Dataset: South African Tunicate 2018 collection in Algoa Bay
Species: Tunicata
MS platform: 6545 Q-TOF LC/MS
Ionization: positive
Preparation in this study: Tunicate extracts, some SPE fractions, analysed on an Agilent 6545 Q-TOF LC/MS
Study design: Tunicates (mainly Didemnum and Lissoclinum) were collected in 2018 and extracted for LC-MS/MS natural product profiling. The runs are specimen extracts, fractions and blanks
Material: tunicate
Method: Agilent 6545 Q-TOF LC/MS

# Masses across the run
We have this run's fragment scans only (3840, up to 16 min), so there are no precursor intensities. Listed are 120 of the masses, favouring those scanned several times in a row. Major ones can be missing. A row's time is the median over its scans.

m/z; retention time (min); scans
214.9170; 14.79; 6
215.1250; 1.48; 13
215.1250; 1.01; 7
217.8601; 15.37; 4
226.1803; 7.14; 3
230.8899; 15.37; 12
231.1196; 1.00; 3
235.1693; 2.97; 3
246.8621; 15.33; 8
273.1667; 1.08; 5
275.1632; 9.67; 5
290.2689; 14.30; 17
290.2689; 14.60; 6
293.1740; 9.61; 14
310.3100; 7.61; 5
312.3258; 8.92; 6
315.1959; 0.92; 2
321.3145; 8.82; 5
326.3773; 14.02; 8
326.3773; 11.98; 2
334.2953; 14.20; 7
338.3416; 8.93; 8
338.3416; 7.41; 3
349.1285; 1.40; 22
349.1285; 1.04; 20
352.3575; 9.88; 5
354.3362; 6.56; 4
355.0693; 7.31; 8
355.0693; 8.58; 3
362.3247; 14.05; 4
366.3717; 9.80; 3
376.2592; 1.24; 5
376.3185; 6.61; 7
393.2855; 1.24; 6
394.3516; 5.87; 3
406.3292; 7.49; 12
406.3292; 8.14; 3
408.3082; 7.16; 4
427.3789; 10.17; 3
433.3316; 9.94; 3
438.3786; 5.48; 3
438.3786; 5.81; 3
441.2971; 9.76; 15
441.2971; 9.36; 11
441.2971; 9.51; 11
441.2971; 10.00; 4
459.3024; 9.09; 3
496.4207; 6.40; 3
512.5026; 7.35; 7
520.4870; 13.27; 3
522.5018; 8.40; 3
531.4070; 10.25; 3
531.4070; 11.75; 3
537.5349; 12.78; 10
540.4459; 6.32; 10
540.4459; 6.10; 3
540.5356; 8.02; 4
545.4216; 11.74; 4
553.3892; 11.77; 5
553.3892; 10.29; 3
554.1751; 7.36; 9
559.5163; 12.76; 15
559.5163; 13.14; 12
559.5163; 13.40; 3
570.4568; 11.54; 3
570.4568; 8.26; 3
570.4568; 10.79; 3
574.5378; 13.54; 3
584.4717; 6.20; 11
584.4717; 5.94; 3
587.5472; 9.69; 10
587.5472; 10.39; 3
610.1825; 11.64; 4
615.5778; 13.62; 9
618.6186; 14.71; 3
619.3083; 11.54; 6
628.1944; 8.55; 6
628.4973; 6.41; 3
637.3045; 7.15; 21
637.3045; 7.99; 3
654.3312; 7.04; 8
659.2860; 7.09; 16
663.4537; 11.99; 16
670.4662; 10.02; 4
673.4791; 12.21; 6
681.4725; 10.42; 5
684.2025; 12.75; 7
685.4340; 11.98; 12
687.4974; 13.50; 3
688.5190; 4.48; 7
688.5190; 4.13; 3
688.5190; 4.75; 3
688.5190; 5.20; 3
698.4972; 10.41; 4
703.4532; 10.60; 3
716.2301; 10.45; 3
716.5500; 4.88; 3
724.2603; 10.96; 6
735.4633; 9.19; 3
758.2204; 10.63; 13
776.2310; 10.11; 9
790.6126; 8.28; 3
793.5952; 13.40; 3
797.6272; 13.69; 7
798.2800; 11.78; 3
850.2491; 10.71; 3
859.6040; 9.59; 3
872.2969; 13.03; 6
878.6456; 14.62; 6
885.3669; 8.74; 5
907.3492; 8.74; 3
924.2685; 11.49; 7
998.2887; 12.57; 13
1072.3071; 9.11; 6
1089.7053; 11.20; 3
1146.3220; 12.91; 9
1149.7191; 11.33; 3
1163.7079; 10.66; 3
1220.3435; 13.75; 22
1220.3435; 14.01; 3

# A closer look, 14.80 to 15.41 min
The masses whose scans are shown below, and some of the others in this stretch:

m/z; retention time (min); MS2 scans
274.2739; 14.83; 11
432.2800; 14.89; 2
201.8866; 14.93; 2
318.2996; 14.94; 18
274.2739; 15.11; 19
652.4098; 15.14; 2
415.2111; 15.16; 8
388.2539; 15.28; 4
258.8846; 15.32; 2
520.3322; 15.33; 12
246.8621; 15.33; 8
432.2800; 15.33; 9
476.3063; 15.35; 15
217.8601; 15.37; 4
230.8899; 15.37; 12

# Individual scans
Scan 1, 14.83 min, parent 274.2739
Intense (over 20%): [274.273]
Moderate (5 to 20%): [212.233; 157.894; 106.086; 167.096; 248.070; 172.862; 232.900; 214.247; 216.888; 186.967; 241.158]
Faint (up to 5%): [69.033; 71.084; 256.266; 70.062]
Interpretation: Best ion formula, uncertain: C16H36NO2+.

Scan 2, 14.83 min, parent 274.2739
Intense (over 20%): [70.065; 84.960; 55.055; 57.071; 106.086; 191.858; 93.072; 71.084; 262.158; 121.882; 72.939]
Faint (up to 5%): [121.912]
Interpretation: Ion C16H36NO2+, likely [M+H]+ of C16H35NO2; structure open. Some main peaks are unassigned, so the spectrum may be mixed.

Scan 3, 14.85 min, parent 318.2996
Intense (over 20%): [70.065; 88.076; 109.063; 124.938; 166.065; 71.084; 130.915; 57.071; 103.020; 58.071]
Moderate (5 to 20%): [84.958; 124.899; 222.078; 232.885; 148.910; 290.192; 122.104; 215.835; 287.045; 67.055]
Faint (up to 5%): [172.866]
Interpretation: Best ion formula, uncertain: C18H40NO3+.

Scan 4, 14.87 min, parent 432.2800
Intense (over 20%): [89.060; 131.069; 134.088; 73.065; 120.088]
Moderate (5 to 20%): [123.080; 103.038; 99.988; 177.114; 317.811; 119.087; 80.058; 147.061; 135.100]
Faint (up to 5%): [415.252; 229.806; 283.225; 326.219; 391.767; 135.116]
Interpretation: Tentatively Nonaethylene glycol, OCCOCCOCCOCCOCCOCCOCCOCCOCCO (C18H38O10, [M+NH4]+). A better scan would help confirm this. Confidence 0.66.
Peaks: 73.065: C4H9O+ | 89.060: C4H9O2+ | 123.080: C8H11O+ | 177.114: C11H15NO+• | 415.252: C18H39O10+ loss of NH3
Chance of each structure for C18H38O10 [M+NH4]+: Nonaethylene glycol, OCCOCCOCCOCCOCCOCCOCCOCCOCCO: 66% | other: 34%

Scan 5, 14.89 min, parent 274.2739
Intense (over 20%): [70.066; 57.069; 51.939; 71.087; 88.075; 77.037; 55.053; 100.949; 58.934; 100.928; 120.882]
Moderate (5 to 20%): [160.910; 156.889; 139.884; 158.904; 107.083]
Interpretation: Ion C16H36NO2+, likely [M+H]+ of C16H35NO2; structure open.

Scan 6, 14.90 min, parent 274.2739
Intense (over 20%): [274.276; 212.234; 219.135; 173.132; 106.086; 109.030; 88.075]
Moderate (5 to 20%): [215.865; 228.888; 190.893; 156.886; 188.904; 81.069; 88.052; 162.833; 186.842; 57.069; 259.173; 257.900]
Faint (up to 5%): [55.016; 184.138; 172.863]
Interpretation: Fragments with one fitting formula: 106.086 C4H12NO2+, 88.075 C4H10NO+, 57.069 C4H9+.

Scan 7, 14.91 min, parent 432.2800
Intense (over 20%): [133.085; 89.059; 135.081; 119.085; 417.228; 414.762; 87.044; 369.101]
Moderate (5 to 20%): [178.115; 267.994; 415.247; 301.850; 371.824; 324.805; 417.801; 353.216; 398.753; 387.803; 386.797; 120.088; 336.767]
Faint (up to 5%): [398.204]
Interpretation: [M+NH4]+ of C18H38O10, probably Nonaethylene glycol, OCCOCCOCCOCCOCCOCCOCCOCCOCCO. Confidence 0.80. Likely class: Organooxygen compounds. A better scan would help confirm this.
Peaks: 87.044: C4H7O2+ | 89.059: C4H9O2+ from *CCOCCO | 119.085: C9H11+ | 133.085: C6H13O3+ from *CCOCCOCCO | 135.081: C9H11O+ | 353.216: C16H33O8+ from *CCOCCOCCOCCOCCOCCOCCOCCO
Chance of each structure for C18H38O10 [M+NH4]+: Nonaethylene glycol, OCCOCCOCCOCCOCCOCCOCCOCCOCCO: 80% | other: 20%

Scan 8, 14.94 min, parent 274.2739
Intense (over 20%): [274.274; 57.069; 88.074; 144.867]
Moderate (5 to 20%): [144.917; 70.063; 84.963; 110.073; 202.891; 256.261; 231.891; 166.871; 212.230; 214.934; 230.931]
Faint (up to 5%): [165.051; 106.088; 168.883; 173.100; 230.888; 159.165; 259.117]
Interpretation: Composition C16H36NO2+; not identified further.

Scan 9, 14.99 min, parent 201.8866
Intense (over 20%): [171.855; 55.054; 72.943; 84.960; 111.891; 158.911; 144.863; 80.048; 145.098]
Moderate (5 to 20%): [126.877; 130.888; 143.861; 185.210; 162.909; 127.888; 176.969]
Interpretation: Reads as inorganic or metal-containing ion. Confidence 0.65.

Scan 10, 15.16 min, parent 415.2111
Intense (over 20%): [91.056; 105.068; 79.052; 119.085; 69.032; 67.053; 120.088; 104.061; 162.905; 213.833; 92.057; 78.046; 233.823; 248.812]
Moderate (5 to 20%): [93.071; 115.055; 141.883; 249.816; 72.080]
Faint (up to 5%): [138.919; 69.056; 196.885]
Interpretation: Composition C24H31O6+; not identified further. Some main peaks are unassigned, so the spectrum may be mixed.

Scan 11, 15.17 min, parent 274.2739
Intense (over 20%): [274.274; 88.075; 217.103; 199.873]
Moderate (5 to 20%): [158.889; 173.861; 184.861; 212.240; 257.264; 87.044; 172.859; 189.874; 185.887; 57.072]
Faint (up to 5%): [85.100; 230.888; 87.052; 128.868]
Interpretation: Composition C16H36NO2+; not identified further.

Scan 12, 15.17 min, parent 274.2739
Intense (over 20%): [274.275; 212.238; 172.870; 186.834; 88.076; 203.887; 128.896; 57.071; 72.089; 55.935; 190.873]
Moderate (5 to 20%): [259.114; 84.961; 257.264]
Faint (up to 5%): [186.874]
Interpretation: Composition C16H36NO2+; not identified further. Some main peaks are unassigned, so the spectrum may be mixed.

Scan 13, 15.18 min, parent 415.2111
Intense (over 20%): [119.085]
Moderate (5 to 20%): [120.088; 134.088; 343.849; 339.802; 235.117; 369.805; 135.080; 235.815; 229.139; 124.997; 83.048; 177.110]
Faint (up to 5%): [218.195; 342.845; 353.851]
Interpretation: Best ion formula, uncertain: C24H31O6+. Confidence 0.88.
Peaks: 83.048: C5H7O+ | 119.085: C9H11+ | 135.080: C9H11O+ | 235.117: C10H19O6+

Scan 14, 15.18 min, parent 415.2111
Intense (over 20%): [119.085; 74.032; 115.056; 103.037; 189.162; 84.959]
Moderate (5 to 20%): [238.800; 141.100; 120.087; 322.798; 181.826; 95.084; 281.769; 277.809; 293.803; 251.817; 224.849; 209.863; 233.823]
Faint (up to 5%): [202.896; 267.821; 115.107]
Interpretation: Composition C24H31O6+; not identified further. A better scan would help confirm this. Some main peaks are unassigned, so the spectrum may be mixed.

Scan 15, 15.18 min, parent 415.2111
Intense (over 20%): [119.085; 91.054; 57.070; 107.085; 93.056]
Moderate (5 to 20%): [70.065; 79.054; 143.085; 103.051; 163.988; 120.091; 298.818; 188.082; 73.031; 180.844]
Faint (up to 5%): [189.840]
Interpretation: Fragments with one fitting formula: 143.085 C11H11+, 119.085 C9H11+, 107.085 C8H11+, 91.054 C7H7+, 79.054 C6H7+, 70.065 C4H8N+, 57.070 C4H9+. Possible markers: 91.054 (benzyl or tropylium), 70.065 (proline immonium).

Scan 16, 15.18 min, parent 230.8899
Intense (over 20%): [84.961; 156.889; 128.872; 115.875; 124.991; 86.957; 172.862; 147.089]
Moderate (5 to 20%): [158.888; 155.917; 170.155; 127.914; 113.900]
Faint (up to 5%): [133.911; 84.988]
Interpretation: Reads as inorganic or metal-containing ion. Confidence 0.65.

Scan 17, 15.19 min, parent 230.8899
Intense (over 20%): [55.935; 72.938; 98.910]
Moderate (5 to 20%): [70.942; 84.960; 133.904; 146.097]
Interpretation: Reads as inorganic or metal-containing ion. Confidence 0.80.

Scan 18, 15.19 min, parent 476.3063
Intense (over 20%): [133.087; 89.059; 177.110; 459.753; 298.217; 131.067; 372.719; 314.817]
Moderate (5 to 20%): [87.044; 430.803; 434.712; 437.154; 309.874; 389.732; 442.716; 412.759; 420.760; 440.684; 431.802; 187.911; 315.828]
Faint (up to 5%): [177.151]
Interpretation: [M+NH4]+ of C20H42O11, probably decaethylene glycol, OCCOCCOCCOCCOCCOCCOCCOCCOCCOCCO. Some main peaks are unassigned, so the spectrum may be mixed.

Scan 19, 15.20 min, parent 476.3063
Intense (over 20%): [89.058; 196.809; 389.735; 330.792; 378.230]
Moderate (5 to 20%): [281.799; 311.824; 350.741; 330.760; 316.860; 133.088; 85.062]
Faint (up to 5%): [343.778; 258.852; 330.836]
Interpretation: Best ion formula, uncertain: C20H46NO11+. Some main peaks are unassigned, so the spectrum may be mixed.

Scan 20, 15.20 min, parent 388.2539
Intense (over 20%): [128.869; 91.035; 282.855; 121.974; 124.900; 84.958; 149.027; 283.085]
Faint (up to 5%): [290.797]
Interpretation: Best ion formula, uncertain: C16H38NO9+. A better scan would help confirm this. Some main peaks are unassigned, so the spectrum may be mixed.

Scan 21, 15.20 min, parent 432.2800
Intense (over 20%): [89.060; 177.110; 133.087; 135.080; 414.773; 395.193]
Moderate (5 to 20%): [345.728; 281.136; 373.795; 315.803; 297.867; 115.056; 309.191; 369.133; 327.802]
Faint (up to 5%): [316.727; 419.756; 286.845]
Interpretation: Best ion formula, uncertain: C18H42NO10+.

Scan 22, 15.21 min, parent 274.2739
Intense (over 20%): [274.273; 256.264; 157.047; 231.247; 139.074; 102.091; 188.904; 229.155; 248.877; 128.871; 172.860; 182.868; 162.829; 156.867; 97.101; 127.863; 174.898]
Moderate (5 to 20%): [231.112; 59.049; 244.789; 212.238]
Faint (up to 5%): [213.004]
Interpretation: Composition C16H36NO2+; not identified further. Some main peaks are unassigned, so the spectrum may be mixed.

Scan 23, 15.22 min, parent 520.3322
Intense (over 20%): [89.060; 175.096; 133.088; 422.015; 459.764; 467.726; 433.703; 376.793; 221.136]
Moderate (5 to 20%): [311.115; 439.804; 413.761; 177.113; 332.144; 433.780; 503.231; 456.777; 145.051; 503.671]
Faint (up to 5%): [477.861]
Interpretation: Best ion formula, uncertain: C22H50NO12+. Some main peaks are unassigned, so the spectrum may be mixed.

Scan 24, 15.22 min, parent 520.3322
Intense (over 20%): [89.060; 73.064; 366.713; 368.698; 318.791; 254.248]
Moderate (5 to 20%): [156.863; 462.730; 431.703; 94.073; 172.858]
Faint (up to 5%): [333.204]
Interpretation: Best ion formula, uncertain: C22H50NO12+. Confidence 0.74.
Peaks: 73.064: C4H9O+ | 89.060: C4H9O2+ | 254.248: C16H32NO+

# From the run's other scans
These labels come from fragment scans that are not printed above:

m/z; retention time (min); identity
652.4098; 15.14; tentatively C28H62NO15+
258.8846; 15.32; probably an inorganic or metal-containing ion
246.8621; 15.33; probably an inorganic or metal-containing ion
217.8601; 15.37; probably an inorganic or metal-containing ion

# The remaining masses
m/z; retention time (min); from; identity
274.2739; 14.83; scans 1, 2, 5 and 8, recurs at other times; probably C16H35NO2 [M+H]+ (the spectrum may be mixed) (perhaps background, or a peak's tail)
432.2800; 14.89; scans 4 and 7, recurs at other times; likely Nonaethylene glycol, C18H38O10 [M+NH4]+, usually a lab contaminant (perhaps background, or a peak's tail)
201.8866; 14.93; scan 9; probably an inorganic or metal-containing ion
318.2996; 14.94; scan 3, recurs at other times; tentatively C18H40NO3+ (perhaps background, or a peak's tail)
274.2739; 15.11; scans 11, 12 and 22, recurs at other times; probably C16H36NO2+ (perhaps background, or a peak's tail)
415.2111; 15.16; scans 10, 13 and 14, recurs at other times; probably C24H31O6+ (the spectrum may be mixed) (perhaps background, or a peak's tail)
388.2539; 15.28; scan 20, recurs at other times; tentatively C16H38NO9+ (the spectrum may be mixed) (perhaps background, or a peak's tail)
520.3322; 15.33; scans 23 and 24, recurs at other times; tentatively C22H50NO12+ (the spectrum may be mixed) (perhaps background, or a peak's tail)
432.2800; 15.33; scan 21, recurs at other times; tentatively C18H42NO10+ (perhaps background, or a peak's tail)
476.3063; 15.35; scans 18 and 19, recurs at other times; likely decaethylene glycol, C20H42O11 [M+NH4]+ (the spectrum may be mixed), usually a lab contaminant (perhaps background, or a peak's tail)
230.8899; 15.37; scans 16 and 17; probably an inorganic or metal-containing ion